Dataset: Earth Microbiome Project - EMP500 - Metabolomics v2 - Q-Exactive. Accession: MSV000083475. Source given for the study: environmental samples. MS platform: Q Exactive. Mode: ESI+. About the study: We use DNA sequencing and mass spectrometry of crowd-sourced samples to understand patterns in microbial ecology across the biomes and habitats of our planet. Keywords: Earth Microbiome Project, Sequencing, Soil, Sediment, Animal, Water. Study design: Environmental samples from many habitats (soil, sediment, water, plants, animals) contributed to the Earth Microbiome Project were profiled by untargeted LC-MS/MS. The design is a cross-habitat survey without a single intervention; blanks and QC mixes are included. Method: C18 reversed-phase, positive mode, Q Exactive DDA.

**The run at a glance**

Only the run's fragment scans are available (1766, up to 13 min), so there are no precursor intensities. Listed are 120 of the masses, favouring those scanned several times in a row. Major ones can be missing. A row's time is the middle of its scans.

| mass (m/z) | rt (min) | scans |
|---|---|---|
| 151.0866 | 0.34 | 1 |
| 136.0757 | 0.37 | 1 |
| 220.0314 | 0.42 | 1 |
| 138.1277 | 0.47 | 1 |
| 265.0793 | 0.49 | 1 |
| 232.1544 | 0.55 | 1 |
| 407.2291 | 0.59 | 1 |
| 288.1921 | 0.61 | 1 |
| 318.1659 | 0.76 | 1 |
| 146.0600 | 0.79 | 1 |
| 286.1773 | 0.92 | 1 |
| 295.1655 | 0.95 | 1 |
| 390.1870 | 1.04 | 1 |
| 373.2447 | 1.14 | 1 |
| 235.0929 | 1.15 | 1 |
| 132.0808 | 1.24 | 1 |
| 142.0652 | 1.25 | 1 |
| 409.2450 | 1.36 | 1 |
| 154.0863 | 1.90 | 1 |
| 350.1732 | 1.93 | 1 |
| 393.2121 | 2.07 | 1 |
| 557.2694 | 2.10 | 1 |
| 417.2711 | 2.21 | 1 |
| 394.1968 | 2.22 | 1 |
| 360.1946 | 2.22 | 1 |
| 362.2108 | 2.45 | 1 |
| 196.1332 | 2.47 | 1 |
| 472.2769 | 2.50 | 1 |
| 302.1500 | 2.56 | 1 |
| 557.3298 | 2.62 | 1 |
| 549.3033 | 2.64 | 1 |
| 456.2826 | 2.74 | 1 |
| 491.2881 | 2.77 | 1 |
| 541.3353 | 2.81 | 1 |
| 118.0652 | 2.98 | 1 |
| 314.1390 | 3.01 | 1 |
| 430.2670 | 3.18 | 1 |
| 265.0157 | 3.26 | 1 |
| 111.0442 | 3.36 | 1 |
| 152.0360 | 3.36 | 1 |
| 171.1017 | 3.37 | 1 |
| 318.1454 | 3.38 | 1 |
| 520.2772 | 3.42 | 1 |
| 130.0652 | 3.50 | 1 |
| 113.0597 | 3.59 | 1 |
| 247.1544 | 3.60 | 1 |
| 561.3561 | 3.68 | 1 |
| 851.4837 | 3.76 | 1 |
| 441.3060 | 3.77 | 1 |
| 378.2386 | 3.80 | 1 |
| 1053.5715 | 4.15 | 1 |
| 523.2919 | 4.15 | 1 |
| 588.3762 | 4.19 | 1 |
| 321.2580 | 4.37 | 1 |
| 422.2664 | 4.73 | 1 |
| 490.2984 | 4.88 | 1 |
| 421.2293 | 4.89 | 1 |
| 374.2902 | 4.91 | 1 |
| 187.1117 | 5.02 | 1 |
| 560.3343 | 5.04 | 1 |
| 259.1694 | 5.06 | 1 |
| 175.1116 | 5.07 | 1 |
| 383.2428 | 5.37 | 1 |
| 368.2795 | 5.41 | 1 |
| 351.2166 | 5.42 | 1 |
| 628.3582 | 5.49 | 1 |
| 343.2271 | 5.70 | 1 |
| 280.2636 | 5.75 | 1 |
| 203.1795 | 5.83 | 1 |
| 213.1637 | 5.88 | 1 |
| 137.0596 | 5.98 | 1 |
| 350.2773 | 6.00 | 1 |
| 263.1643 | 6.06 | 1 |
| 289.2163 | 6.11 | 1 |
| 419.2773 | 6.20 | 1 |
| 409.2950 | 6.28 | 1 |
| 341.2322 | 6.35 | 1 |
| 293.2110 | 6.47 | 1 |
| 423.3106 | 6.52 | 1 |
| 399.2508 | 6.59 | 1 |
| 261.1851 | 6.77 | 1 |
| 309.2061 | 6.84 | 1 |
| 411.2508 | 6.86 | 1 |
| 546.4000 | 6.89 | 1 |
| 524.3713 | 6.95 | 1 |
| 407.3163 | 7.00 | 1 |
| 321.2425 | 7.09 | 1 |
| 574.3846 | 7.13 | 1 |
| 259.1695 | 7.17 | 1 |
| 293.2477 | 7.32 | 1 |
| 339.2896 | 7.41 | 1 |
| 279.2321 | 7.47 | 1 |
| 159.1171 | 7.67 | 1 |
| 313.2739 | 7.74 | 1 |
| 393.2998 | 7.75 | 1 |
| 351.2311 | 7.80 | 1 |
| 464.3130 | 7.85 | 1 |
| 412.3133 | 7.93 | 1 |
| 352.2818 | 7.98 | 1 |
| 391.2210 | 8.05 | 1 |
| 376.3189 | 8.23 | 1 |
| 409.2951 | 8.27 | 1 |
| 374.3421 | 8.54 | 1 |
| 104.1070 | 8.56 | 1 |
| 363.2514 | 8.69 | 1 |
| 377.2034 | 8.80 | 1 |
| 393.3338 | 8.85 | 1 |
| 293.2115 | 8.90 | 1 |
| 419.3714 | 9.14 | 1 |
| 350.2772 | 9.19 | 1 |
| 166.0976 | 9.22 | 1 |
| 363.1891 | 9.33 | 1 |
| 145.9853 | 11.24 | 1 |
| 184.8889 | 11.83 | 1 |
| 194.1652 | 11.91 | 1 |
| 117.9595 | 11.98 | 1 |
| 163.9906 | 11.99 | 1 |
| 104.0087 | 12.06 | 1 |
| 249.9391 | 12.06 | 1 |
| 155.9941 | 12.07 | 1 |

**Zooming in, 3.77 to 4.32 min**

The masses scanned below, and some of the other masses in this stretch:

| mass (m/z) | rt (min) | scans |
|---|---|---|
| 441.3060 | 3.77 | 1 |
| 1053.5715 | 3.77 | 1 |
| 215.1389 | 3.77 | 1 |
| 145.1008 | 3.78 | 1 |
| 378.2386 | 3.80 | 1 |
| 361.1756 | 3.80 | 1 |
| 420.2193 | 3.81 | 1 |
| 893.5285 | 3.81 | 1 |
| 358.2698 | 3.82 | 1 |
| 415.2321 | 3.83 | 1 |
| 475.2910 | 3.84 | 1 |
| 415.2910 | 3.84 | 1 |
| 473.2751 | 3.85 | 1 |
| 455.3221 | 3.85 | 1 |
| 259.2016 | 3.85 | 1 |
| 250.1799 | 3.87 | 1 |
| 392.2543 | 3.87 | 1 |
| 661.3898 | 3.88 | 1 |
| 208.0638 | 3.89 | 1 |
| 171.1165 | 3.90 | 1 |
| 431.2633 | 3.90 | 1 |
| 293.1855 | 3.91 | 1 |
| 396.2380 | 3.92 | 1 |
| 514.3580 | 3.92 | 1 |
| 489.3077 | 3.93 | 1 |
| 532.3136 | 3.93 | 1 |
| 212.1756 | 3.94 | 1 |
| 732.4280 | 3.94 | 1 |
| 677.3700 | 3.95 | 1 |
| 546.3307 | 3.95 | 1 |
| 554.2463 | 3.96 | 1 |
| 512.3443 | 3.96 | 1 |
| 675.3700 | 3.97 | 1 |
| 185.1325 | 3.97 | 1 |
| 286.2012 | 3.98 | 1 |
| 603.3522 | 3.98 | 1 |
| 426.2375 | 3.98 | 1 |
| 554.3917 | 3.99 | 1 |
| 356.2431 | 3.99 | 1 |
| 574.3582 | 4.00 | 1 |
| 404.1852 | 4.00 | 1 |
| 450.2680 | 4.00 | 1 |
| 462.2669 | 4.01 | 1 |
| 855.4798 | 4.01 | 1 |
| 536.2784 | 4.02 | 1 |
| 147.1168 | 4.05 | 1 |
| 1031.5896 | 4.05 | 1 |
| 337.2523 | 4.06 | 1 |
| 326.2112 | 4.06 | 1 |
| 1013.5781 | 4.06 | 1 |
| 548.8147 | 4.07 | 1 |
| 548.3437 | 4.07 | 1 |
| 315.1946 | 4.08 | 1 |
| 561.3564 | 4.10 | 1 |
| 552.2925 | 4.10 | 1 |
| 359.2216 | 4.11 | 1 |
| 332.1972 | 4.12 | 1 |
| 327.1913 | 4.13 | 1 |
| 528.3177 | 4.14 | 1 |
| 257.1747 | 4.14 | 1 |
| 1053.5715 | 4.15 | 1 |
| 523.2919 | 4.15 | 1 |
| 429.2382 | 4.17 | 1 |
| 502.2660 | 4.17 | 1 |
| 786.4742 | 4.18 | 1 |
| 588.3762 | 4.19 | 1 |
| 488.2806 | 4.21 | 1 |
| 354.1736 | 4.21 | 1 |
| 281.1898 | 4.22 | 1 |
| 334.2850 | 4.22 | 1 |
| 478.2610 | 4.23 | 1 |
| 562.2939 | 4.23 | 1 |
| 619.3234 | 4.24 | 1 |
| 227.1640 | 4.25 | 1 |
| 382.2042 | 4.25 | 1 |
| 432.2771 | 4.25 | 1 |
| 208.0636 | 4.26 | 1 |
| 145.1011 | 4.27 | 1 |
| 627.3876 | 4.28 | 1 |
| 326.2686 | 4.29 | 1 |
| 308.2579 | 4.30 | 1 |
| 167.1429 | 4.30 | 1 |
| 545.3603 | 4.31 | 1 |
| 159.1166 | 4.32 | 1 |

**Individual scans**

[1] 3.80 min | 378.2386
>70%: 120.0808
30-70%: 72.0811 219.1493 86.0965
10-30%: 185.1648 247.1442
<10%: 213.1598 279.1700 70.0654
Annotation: Ion formula C20H32N3O4+; adduct and structure open. Estimated probability 1.00. Likely class: Polypeptides.
Peak assignments: 70.0654 = C4H8N+; 72.0811 = C4H10N+; 86.0965 = C5H12N+; 120.0808 = C8H10N+; 185.1648 = C10H21N2O+ (loss of C10H11NO3); 213.1598 = C11H21N2O2+ (loss of C9H11NO2); 219.1493 = C13H19N2O+ (loss of C7H13NO3); 247.1442 = C14H19N2O2+ (loss of C6H13NO2); 279.1700 = C15H23N2O3+ (loss of C5H9NO)

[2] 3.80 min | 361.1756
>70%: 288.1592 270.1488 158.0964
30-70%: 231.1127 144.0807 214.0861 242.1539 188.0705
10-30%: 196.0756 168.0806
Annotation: Likely formula C19H24N2O5 ([M+H]+, ion C19H25N2O5+). Estimated probability 0.98.
Ranked candidates for C19H24N2O5 [M+H]+: O=C(O)C(O)CCCCCC1NC(C(=O)O)Cc2c1[nH]c1ccccc21 (in silico), p=0.10; something else, p=0.90
Peak assignments: 144.0807 = C10H10N+; 158.0964 = C11H12N+; 168.0806 = C12H10N+ (loss of C7H15NO5); 188.0705 = C11H10NO2+ (loss of C8H15NO3); 196.0756 = C13H10NO+ (loss of C6H15NO4); 214.0861 = C13H12NO2+ (loss of C6H13NO3); 231.1127 = C13H15N2O2+ (loss of C6H10O3); 242.1539 = C16H20NO+ (loss of C3H5NO4); 270.1488 = C17H20NO2+ (loss of C2H5NO3); 288.1592 = C17H22NO3+ (loss of C2H3NO2)

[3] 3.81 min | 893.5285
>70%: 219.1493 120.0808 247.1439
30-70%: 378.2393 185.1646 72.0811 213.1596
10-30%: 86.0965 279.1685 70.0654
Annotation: By mass alone: 120.0808 C8H10N+, 86.0965 C5H12N+, 72.0811 C4H10N+, 70.0654 C4H8N+.

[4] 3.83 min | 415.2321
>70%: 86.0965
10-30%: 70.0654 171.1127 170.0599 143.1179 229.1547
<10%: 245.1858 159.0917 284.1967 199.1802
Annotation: Likely formula C22H30N4O4 ([M+H]+, ion C22H31N4O4+). Estimated probability 0.96.
Ranked candidates for C22H30N4O4 [M+H]+: CCC(C)C(NC(=O)C1CCCN1C(=O)C(N)Cc1c[nH]c2ccccc12)C(=O)O, p=0.49; CC(C)CC(NC(=O)C1CCCN1C(=O)C(N)Cc1c[nH]c2ccccc12)C(=O)O, p=0.05; something else, p=0.46
Peak assignments: 70.0654 = C4H8N+; 86.0965 = C5H12N+; 143.1179 = C7H15N2O+; 159.0917 = C10H11N2+; 170.0599 = C11H8NO+; 171.1127 = C8H15N2O2+; 199.1802 = C11H23N2O+; 229.1547 = C11H21N2O3+ (loss of C11H10N2O); 245.1858 = C12H25N2O3+ (loss of C10H6N2O); 284.1967 = C14H26N3O3+ (loss of C8H5NO)

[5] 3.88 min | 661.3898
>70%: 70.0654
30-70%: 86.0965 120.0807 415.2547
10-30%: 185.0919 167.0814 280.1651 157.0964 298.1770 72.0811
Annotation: Likely formula C33H52N6O8 ([M+H]+, ion C33H53N6O8+). Estimated probability 0.92. Likely class: Polypeptides.
Ranked candidates for C33H52N6O8 [M+H]+: CCC(C)C(NC(=O)C(CO)NC(=O)C1CCCN1C(=O)C(Cc1ccccc1)NC(=O)C(N)C(C)C)C(=O)NC(C(=O)O)C(C)C (in silico), p=0.16; CC(C)CC(NC(=O)C(CO)NC(=O)C1CCCN1C(=O)C(Cc1ccccc1)NC(=O)C(N)C(C)C)C(=O)NC(C(=O)O)C(C)C (in silico), p=0.03; something else, p=0.81
Peak assignments: 70.0654 = C4H8N+; 72.0811 = C4H10N+; 86.0965 = C5H12N+; 120.0807 = C8H10N+; 157.0964 = C7H13N2O2+; 167.0814 = C8H11N2O2+; 185.0919 = C8H13N2O3+; 280.1651 = C14H22N3O3+; 298.1770 = C14H24N3O4+; 415.2547 = C19H35N4O6+

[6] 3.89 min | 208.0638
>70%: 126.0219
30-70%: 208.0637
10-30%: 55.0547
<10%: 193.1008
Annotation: Ion formula C7H14NO4S+; adduct and structure open. Estimated probability 1.00.
Ranked candidates: C=CCCC(=O)NCCS(=O)(=O)O as [M+H]+ (in silico), p=0.08; 2-(4-hydroxypentanoylamino)ethanesulfonic acid, CC(O)CCC(=O)NCCS(=O)(=O)O as [M+H-H2O]+, p=0.04; something else, p=0.88
Peak assignments: 55.0547 = C4H7+ (loss of C3H7NO4S); 126.0219 = C2H8NO3S+ (loss of C5H6O); 208.0637 = C7H14NO4S+ (precursor)

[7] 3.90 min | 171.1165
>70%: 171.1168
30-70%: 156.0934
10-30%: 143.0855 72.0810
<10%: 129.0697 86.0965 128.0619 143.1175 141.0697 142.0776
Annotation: Neutral losses: C2H4 to 143.0855, C3H6 to 129.0697. By mass alone: 143.0855 C11H11+, 141.0697 C11H9+, 129.0697 C10H9+.

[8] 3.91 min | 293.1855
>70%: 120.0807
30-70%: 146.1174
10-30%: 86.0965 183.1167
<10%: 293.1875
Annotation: [M+H]+ of C16H24N2O3; a weak lead is COC(=O)C(CC(C)C)NC(=O)C(N)Cc1ccccc1 or something close to it. Estimated probability 0.52.
Ranked candidates for C16H24N2O3 [M+H]+: COC(=O)C(CC(C)C)NC(=O)C(N)Cc1ccccc1, p=0.28; COC(=O)C(Cc1ccccc1)NC(=O)C(N)CC(C)C, p=0.07; CCC(C)C(NC(=O)C(N)Cc1ccccc1)C(=O)OC (in silico), p=0.03; something else, p=0.62
Peak assignments: 86.0965 = C5H12N+; 120.0807 = C8H10N+ (loss of C8H15NO3); 146.1174 = C7H16NO2+ (loss of C9H9NO); 183.1167 = C14H15+; 293.1875 = C16H25N2O3+ (precursor)

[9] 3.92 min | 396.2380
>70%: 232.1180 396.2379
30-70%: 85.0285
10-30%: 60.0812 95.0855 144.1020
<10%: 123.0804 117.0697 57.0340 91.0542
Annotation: [M+H]+ of CAR 14:4;O2, C21H33NO6 (rule-based lipid annotation). Only the carbons, unsaturation and extra oxygens of the chain are known.
Peak assignments: 57.0340 = C3H5O+; 60.0812 = C3H10N+; 85.0285 = C4H5O2+; 91.0542 = C7H7+; 95.0855 = C7H11+; 117.0697 = C9H9+; 123.0804 = C8H11O+; 144.1020 = C7H14NO2+; 232.1180 = C10H18NO5+ (loss of C11H16O); 396.2379 = C21H34NO6+ (precursor)

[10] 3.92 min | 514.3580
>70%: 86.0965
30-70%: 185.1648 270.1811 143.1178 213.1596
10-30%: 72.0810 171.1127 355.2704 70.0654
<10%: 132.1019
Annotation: Likely formula C25H47N5O6 ([M+H]+, ion C25H48N5O6+). Estimated probability 0.97. Likely class: Carboxylic acids and derivatives.
Peak assignments: 70.0654 = C4H8N+; 72.0810 = C4H10N+; 86.0965 = C5H12N+; 132.1019 = C6H14NO2+; 143.1178 = C7H15N2O+; 171.1127 = C8H15N2O2+; 185.1648 = C10H21N2O+; 213.1596 = C11H21N2O2+; 270.1811 = C13H24N3O3+; 355.2704 = C18H35N4O3+ (loss of C7H13NO3)

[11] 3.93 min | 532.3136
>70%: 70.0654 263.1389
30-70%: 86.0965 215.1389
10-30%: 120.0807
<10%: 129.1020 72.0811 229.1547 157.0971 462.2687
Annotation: Likely formula C27H41N5O6 ([M+H]+, ion C27H42N5O6+). Estimated probability 0.75.
Peak assignments: 70.0654 = C4H8N+; 72.0811 = C4H10N+; 86.0965 = C5H12N+; 120.0807 = C8H10N+; 129.1020 = C6H13N2O+; 157.0971 = C7H13N2O2+; 215.1389 = C10H19N2O3+; 229.1547 = C11H21N2O3+; 263.1389 = C14H19N2O3+

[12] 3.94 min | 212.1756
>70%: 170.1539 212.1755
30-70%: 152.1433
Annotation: Likely formula C11H21N3O ([M+H]+, ion C11H22N3O+). Estimated probability 0.82.
Peak assignments: 152.1433 = C10H18N+ (loss of CH4N2O); 170.1539 = C10H20NO+ (loss of CH2N2); 212.1755 = C11H22N3O+ (precursor)

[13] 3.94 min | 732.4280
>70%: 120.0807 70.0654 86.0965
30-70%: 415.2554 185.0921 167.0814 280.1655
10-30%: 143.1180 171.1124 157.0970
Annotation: Likely formula C36H57N7O9 ([M+H]+, ion C36H58N7O9+). Estimated probability 0.96.
Peak assignments: 70.0654 = C4H8N+; 86.0965 = C5H12N+; 120.0807 = C8H10N+; 143.1180 = C7H15N2O+; 157.0970 = C7H13N2O2+; 167.0814 = C8H11N2O2+; 171.1124 = C8H15N2O2+; 185.0921 = C8H13N2O3+; 280.1655 = C14H22N3O3+; 415.2554 = C19H35N4O6+

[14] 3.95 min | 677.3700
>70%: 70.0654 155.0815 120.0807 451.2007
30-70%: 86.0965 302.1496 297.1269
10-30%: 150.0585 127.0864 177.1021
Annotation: Best ion formula, uncertain: C33H53N6O7S+. Estimated probability 0.62.
Peak assignments: 70.0654 = C4H8N+; 86.0965 = C5H12N+; 120.0807 = C8H10N+; 127.0864 = C6H11N2O+; 150.0585 = C5H12NO2S+; 155.0815 = C7H11N2O2+; 177.1021 = C10H13N2O+; 451.2007 = C21H31N4O5S+

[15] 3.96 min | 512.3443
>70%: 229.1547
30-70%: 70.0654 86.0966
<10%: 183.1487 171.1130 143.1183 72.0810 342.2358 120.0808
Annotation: Likely formula C25H45N5O6 ([M+H]+, ion C25H46N5O6+). Estimated probability 0.98.
Peak assignments: 70.0654 = C4H8N+; 72.0810 = C4H10N+; 86.0966 = C5H12N+; 120.0808 = C8H10N+; 143.1183 = C7H15N2O+; 171.1130 = C8H15N2O2+; 183.1487 = C10H19N2O+; 229.1547 = C11H21N2O3+; 342.2358 = C12H32N5O6+ (loss of C13H14)

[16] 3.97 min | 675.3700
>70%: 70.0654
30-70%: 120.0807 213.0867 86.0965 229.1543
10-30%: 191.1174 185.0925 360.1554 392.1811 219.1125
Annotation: By mass alone: 120.0807 C8H10N+, 86.0965 C5H12N+, 70.0654 C4H8N+.

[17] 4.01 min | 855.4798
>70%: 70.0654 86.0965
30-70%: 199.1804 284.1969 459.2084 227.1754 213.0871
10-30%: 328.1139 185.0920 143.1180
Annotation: By mass alone: 143.1180 C7H15N2O+, 86.0965 C5H12N+, 70.0654 C4H8N+.

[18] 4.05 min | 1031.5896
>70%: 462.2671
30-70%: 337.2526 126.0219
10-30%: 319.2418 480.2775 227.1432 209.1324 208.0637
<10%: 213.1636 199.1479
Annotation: Ion formula C52H91N2O14S2+; adduct and structure open. Estimated probability 1.00.
Peak assignments: 126.0219 = C2H8NO3S+; 199.1479 = C15H19+; 208.0637 = C7H14NO4S+; 213.1636 = C16H21+; 227.1432 = C16H19O+; 462.2671 = C26H40NO4S+; 480.2775 = C26H42NO5S+

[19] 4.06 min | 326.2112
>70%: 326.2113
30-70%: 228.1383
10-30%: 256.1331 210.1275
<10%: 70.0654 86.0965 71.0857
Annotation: Likely formula C21H27NO2 ([M+H]+, ion C21H28NO2+). Estimated probability 0.84.
Peak assignments: 70.0654 = C4H8N+; 71.0857 = C5H11+; 86.0965 = C5H12N+; 210.1275 = C15H16N+ (loss of C6H12O2); 228.1383 = C15H18NO+ (loss of C6H10O); 256.1331 = C16H18NO2+ (loss of C5H10); 326.2113 = C21H28NO2+ (precursor)

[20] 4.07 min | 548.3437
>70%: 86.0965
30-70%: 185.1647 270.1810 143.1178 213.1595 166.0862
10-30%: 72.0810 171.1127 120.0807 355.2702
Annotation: Likely formula C28H45N5O6 ([M+H]+, ion C28H46N5O6+). Estimated probability 0.99.
Peak assignments: 72.0810 = C4H10N+; 86.0965 = C5H12N+; 120.0807 = C8H10N+; 143.1178 = C7H15N2O+; 166.0862 = C9H12NO2+; 171.1127 = C8H15N2O2+; 185.1647 = C10H21N2O+; 213.1595 = C11H21N2O2+; 270.1810 = C13H24N3O3+; 355.2702 = C18H35N4O3+ (loss of C10H11NO3)

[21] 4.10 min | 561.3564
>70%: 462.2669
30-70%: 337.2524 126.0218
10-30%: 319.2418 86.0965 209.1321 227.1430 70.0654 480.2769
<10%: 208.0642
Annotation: Likely formula C28H49NO7S ([M+NH4]+, ion C28H53N2O7S+). Estimated probability 0.96. Likely class: Steroids and steroid derivatives.
Peak assignments: 70.0654 = C4H8N+; 86.0965 = C5H12N+; 126.0218 = C2H8NO3S+; 208.0642 = C7H14NO4S+; 227.1430 = C16H19O+; 319.2418 = C16H35N2O2S+; 337.2524 = C16H37N2O3S+; 462.2669 = C26H40NO4S+; 480.2769 = C26H42NO5S+

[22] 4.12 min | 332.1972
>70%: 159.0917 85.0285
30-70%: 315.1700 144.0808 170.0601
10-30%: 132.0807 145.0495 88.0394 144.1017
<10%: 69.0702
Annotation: [M+H]+ of C18H25N3O3; probably COC(=O)C(CC(C)C)NC(=O)C(N)Cc1c[nH]c2ccccc12 or a near isomer. Estimated probability 0.71.
Peak assignments: 69.0702 = C5H9+; 85.0285 = C4H5O2+; 88.0394 = C3H6NO2+; 132.0807 = C9H10N+; 144.0808 = C10H10N+ (loss of C8H16N2O3); 144.1017 = C7H14NO2+ (loss of C11H12N2O); 159.0917 = C10H11N2+ (loss of C8H15NO3); 170.0601 = C11H8NO+ (loss of C7H18N2O2); 315.1700 = C18H23N2O3+ (loss of NH3)

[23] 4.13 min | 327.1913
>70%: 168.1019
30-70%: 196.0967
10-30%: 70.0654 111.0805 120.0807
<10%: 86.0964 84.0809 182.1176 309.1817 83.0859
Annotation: Likely formula C16H26N2O5 ([M+H]+, ion C16H27N2O5+). Estimated probability 0.82.
Peak assignments: 70.0654 = C4H8N+; 83.0859 = C6H11+; 84.0809 = C5H10N+; 86.0964 = C5H12N+; 111.0805 = C7H11O+; 120.0807 = C8H10N+; 168.1019 = C9H14NO2+ (loss of C7H13NO3); 182.1176 = C10H16NO2+ (loss of C6H11NO3); 196.0967 = C10H14NO3+ (loss of C6H13NO2); 309.1817 = C16H25N2O4+ (loss of H2O)

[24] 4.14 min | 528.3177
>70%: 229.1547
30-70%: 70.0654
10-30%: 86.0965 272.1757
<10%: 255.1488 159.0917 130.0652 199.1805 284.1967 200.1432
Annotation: Likely formula C28H41N5O5 ([M+H]+, ion C28H42N5O5+). Estimated probability 0.99.
Peak assignments: 70.0654 = C4H8N+; 86.0965 = C5H12N+; 130.0652 = C9H8N+; 159.0917 = C10H11N2+; 199.1805 = C11H23N2O+; 200.1432 = C14H18N+; 229.1547 = C11H21N2O3+; 255.1488 = C16H19N2O+; 272.1757 = C16H22N3O+; 284.1967 = C14H26N3O3+

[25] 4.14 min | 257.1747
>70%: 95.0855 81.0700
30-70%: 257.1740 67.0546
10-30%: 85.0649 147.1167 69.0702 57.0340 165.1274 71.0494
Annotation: Ion formula C14H25O4+; adduct and structure open. Estimated probability 1.00.
Peak assignments: 57.0340 = C3H5O+; 67.0546 = C5H7+ (loss of C9H18O4); 69.0702 = C5H9+ (loss of C9H16O4); 71.0494 = C4H7O+ (loss of C10H18O3); 81.0700 = C6H9+ (loss of C8H16O4); 85.0649 = C5H9O+ (loss of C9H16O3); 95.0855 = C7H11+ (loss of C7H14O4); 147.1167 = C11H15+; 165.1274 = C11H17O+ (loss of C3H8O3); 257.1740 = C14H25O4+ (precursor)

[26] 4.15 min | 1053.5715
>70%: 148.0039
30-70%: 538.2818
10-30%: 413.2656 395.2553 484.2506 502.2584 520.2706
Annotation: Ion formula C52H90N2NaO14S2+; adduct and structure open. Estimated probability 1.00. Likely class: Steroids and steroid derivatives.

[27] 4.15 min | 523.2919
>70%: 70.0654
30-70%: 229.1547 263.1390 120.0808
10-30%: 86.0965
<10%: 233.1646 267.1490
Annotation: Ion formula C29H39N4O5+; adduct and structure open. Estimated probability 0.99.
Peak assignments: 70.0654 = C4H8N+; 86.0965 = C5H12N+; 120.0808 = C8H10N+; 229.1547 = C11H21N2O3+; 233.1646 = C14H21N2O+; 263.1390 = C14H19N2O3+; 267.1490 = C17H19N2O+

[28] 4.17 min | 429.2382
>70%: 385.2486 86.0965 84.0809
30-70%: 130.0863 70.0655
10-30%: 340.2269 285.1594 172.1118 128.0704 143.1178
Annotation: Best ion formula, uncertain: C24H33N2O5+. Estimated probability 0.86.
Peak assignments: 70.0655 = C4H8N+; 84.0809 = C5H10N+; 86.0965 = C5H12N+; 128.0704 = C6H10NO2+; 130.0863 = C6H12NO2+; 143.1178 = C7H15N2O+; 172.1118 = C12H14N+; 285.1594 = C17H21N2O2+ (loss of C7H12O3); 340.2269 = C22H30NO2+ (loss of C2H3NO3); 385.2486 = C23H33N2O3+ (loss of CO2)

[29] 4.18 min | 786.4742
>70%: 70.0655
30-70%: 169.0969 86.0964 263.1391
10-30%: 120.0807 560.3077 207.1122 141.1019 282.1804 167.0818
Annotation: By mass alone: 169.0969 C8H13N2O2+, 167.0818 C8H11N2O2+, 141.1019 C7H13N2O+, 120.0807 C8H10N+, 86.0964 C5H12N+, 70.0655 C4H8N+.

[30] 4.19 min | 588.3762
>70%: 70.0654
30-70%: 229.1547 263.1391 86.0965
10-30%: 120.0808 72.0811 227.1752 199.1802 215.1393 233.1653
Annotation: Likely formula C31H49N5O6 ([M+H]+, ion C31H50N5O6+). Estimated probability 0.95.
Peak assignments: 70.0654 = C4H8N+; 72.0811 = C4H10N+; 86.0965 = C5H12N+; 120.0808 = C8H10N+; 199.1802 = C11H23N2O+; 215.1393 = C10H19N2O3+; 227.1752 = C12H23N2O2+; 229.1547 = C11H21N2O3+; 233.1653 = C14H21N2O+; 263.1391 = C14H19N2O3+

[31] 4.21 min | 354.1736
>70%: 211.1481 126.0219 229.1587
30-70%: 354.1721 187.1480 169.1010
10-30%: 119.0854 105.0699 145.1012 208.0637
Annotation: Best ion formula, uncertain: C18H28NO4S+. This scan alone may not settle the call. Estimated probability 0.86.
Peak assignments: 105.0699 = C8H9+; 119.0854 = C9H11+; 126.0219 = C2H8NO3S+; 145.1012 = C11H13+; 169.1010 = C13H13+; 187.1480 = C14H19+ (loss of C4H9NO4S); 208.0637 = C7H14NO4S+ (loss of C11H14); 211.1481 = C16H19+; 229.1587 = C16H21O+ (loss of C2H7NO3S); 354.1721 = C18H28NO4S+ (precursor)

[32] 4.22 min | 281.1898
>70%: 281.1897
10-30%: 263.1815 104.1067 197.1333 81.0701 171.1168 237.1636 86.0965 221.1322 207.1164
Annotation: By mass alone: 171.1168 C13H15+, 104.1067 C5H14NO+, 86.0965 C5H12N+, 81.0701 C6H9+.

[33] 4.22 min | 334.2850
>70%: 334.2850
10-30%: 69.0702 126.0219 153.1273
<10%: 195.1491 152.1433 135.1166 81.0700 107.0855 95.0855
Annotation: By mass alone: 153.1273 C10H17O+, 152.1433 C10H18N+, 135.1166 C10H15+, 107.0855 C8H11+, 95.0855 C7H11+, 81.0700 C6H9+, 69.0702 C5H9+.

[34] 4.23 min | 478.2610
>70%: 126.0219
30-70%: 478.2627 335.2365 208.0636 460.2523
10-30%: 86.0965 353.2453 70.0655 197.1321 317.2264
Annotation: Likely formula C26H43NO7S ([M+H-2H2O]+, ion C26H40NO5S+). Estimated probability 0.85. Likely class: Steroids and steroid derivatives.
Ranked candidates for C26H43NO7S [M+H-2H2O]+: 7-oxo-taurodeoxycholate, CC(CCC(=O)NCCS(=O)(=O)O)C1CCC2C3C(=O)CC4CC(O)CCC4(C)C3CC(O)C12C, p=0.12; something else, p=0.88
Peak assignments: 70.0655 = C4H8N+; 86.0965 = C5H12N+; 126.0219 = C2H8NO3S+; 197.1321 = C15H17+; 208.0636 = C7H14NO4S+; 317.2264 = C24H29+; 335.2365 = C24H31O+; 460.2523 = C26H38NO4S+ (loss of H2O); 478.2627 = C26H40NO5S+ (precursor)

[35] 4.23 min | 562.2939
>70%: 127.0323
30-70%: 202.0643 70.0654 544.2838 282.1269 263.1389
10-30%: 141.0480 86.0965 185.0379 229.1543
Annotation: Neutral losses: H2O to 544.2838. Ranked ion formulas (unconfirmed): C29H44N3O6S+ 0.59. If right, neutral C29H43N3O6S, [M+H]+. Under C29H44N3O6S+: fragments: 544.2838 C29H42N3O5S+, 263.1389 C14H19N2O3+, 229.1543 C11H21N2O3+, 141.0480 C6H9N2S+, 127.0323 C5H7N2S+, 86.0965 C5H12N+, 70.0654 C4H8N+.

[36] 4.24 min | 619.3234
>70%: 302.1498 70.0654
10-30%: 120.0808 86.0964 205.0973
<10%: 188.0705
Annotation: Ion formula C33H43N6O6+; adduct and structure open. Estimated probability 1.00.
Peak assignments: 70.0654 = C4H8N+; 86.0964 = C5H12N+; 120.0808 = C8H10N+; 188.0705 = C11H10NO2+; 205.0973 = C11H13N2O2+; 302.1498 = C16H20N3O3+

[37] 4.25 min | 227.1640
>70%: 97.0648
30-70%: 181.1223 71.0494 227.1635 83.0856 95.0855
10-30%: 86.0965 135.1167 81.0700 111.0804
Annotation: Neutral losses: C2H6O to 181.1223. By mass alone: 135.1167 C10H15+, 111.0804 C7H11O+, 97.0648 C6H9O+, 95.0855 C7H11+, 83.0856 C6H11+, 81.0700 C6H9+, 71.0494 C4H7O+.

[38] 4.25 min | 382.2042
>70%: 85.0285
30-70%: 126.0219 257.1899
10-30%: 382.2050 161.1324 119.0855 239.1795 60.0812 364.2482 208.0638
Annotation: Ion formula C20H32NO4S+; adduct and structure open. This scan alone may not settle the call. Estimated probability 0.93.
Peak assignments: 60.0812 = C3H10N+; 85.0285 = C4H5O2+; 119.0855 = C9H11+; 126.0219 = C2H8NO3S+; 161.1324 = C12H17+; 208.0638 = C7H14NO4S+ (loss of C13H18); 239.1795 = C18H23+; 257.1899 = C18H25O+ (loss of C2H7NO3S); 382.2050 = C20H32NO4S+ (precursor)

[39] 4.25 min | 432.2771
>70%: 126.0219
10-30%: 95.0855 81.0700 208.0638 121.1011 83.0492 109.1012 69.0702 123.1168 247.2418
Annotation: Level 3: related to FA 18:2 amide of taurine, with +C2H4O (+44.0262 Da). So [M+H]+ of C22H41NO5S. The scaffold is a hypothesis.
Peak assignments: 69.0702 = C5H9+; 81.0700 = C6H9+; 95.0855 = C7H11+; 109.1012 = C8H13+; 121.1011 = C9H13+; 123.1168 = C9H15+; 126.0219 = C2H8NO3S+

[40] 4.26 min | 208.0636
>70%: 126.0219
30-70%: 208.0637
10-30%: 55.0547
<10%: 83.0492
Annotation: Ion formula C7H14NO4S+; adduct and structure open. Estimated probability 1.00.
Ranked candidates: C=CCCC(=O)NCCS(=O)(=O)O as [M+H]+ (in silico), p=0.08; 2-(4-hydroxypentanoylamino)ethanesulfonic acid, CC(O)CCC(=O)NCCS(=O)(=O)O as [M+H-H2O]+, p=0.04; something else, p=0.88
Peak assignments: 55.0547 = C4H7+ (loss of C3H7NO4S); 83.0492 = C5H7O+ (loss of C2H7NO3S); 126.0219 = C2H8NO3S+ (loss of C5H6O); 208.0637 = C7H14NO4S+ (precursor)

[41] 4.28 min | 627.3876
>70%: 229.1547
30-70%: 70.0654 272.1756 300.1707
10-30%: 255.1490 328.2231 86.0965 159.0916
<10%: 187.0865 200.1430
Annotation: Likely formula C33H50N6O6 ([M+H]+, ion C33H51N6O6+). Estimated probability 0.98.
Peak assignments: 70.0654 = C4H8N+; 86.0965 = C5H12N+; 159.0916 = C10H11N2+; 187.0865 = C11H11N2O+; 200.1430 = C14H18N+; 229.1547 = C11H21N2O3+; 255.1490 = C16H19N2O+; 272.1756 = C16H22N3O+; 300.1707 = C17H22N3O2+; 328.2231 = C16H30N3O4+

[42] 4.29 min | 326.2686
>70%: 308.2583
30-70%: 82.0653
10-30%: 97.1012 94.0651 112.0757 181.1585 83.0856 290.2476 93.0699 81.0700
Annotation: A weak lead: SPB 19:3;O3, C19H35NO3, [M+H]+. Estimated probability 0.74.
Peak assignments: 81.0700 = C6H9+; 82.0653 = C5H8N+; 83.0856 = C6H11+; 93.0699 = C7H9+; 94.0651 = C6H8N+; 97.1012 = C7H13+; 112.0757 = C6H10NO+; 181.1585 = C12H21O+ (loss of C7H15NO2); 290.2476 = C19H32NO+ (loss of 2 H2O); 308.2583 = C19H34NO2+ (loss of H2O)

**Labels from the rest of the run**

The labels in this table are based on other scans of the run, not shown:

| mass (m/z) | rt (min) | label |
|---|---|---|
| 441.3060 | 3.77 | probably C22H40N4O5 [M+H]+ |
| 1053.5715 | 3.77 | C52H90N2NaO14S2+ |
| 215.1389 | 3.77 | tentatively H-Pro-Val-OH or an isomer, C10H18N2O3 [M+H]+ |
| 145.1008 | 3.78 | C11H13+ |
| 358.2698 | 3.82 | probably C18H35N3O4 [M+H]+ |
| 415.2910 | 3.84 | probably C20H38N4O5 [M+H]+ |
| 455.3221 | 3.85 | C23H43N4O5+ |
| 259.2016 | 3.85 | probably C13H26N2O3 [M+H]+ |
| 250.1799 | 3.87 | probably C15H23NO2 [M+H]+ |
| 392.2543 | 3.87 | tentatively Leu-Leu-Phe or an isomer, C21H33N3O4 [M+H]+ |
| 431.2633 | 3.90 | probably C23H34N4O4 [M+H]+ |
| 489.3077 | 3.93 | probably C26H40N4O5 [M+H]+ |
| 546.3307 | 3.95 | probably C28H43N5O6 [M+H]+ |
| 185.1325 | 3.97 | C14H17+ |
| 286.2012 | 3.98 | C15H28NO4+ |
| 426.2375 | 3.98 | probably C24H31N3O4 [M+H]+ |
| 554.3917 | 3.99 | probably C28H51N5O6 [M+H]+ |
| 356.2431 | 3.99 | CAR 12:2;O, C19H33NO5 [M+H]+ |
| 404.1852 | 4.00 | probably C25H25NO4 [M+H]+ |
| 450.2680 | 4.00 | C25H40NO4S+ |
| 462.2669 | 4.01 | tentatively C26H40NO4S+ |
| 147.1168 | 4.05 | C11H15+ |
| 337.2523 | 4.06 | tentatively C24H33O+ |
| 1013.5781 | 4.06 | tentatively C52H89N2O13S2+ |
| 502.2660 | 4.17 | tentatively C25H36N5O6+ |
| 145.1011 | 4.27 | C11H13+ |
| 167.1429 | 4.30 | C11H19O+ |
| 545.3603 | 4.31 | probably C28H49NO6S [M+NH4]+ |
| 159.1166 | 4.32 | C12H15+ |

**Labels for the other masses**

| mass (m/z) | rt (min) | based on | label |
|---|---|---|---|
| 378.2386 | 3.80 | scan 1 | C20H32N3O4+ |
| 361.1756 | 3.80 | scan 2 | probably C19H24N2O5 [M+H]+ |
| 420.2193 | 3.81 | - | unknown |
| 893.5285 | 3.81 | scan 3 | unknown |
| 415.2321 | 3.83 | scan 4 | probably C22H30N4O4 [M+H]+ |
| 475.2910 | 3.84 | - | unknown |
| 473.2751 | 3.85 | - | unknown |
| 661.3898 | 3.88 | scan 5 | probably C33H52N6O8 [M+H]+ |
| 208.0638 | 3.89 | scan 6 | C7H14NO4S+ |
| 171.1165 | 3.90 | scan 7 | unknown |
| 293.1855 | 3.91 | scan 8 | tentatively COC(=O)C(CC(C)C)NC(=O)C(N)Cc1ccccc1 or an isomer, C16H24N2O3 [M+H]+ |
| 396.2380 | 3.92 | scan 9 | CAR 14:4;O2, C21H33NO6 [M+H]+ |
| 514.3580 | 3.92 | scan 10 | probably C25H47N5O6 [M+H]+ |
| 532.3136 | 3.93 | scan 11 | probably C27H41N5O6 [M+H]+ |
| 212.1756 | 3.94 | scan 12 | probably C11H21N3O [M+H]+ |
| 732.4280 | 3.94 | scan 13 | probably C36H57N7O9 [M+H]+ |
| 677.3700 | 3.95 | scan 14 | tentatively C33H53N6O7S+ |
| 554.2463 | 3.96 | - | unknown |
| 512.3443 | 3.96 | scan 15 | probably C25H45N5O6 [M+H]+ |
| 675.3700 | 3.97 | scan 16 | unknown |
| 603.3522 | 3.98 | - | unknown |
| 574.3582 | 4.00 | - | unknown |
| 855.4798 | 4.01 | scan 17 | unknown |
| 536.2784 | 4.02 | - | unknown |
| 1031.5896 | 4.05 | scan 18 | C52H91N2O14S2+ |
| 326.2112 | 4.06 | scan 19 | probably C21H27NO2 [M+H]+ |
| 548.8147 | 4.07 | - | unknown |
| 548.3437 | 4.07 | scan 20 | probably C28H45N5O6 [M+H]+ |
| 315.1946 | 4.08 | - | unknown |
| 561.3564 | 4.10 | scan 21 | probably C28H49NO7S [M+NH4]+ |
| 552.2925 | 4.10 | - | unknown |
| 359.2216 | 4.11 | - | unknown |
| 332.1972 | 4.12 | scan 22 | likely COC(=O)C(CC(C)C)NC(=O)C(N)Cc1c[nH]c2ccccc12 or an isomer, C18H25N3O3 [M+H]+ |
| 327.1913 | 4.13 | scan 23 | probably C16H26N2O5 [M+H]+ |
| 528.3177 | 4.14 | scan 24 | probably C28H41N5O5 [M+H]+ |
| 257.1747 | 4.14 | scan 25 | C14H25O4+ |
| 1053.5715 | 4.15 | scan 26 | C52H90N2NaO14S2+ |
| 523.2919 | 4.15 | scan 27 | C29H39N4O5+ |
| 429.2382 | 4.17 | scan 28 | tentatively C24H33N2O5+ |
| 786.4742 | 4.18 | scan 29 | unknown |
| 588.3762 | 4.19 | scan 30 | probably C31H49N5O6 [M+H]+ |
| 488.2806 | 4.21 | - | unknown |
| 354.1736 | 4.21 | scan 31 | tentatively C18H28NO4S+ |
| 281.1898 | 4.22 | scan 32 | unknown |
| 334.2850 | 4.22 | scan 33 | unknown |
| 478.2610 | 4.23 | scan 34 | probably C26H43NO7S [M+H-2H2O]+ |
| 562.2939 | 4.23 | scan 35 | unknown |
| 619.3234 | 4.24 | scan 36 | C33H43N6O6+ |
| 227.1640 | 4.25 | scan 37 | unknown |
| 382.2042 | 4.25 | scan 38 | probably C20H32NO4S+ |
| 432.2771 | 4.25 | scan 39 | probably C22H41NO5S [M+H]+ |
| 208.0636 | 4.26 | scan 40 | C7H14NO4S+ |
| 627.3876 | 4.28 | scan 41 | probably C33H50N6O6 [M+H]+ |
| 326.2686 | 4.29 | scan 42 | tentatively SPB 19:3;O3, C19H35NO3 [M+H]+ |
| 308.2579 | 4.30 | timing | probably [M+H-H2O]+ of the molecule that gives 326.2686 (tentatively SPB 19:3;O3) |

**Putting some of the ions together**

- At 4.29 min, 2 masses probably come from one molecule, tentatively SPB 19:3;O3 (C19H35NO3): 326.2686 [M+H]+ and 308.2579 [M+H-H2O]+.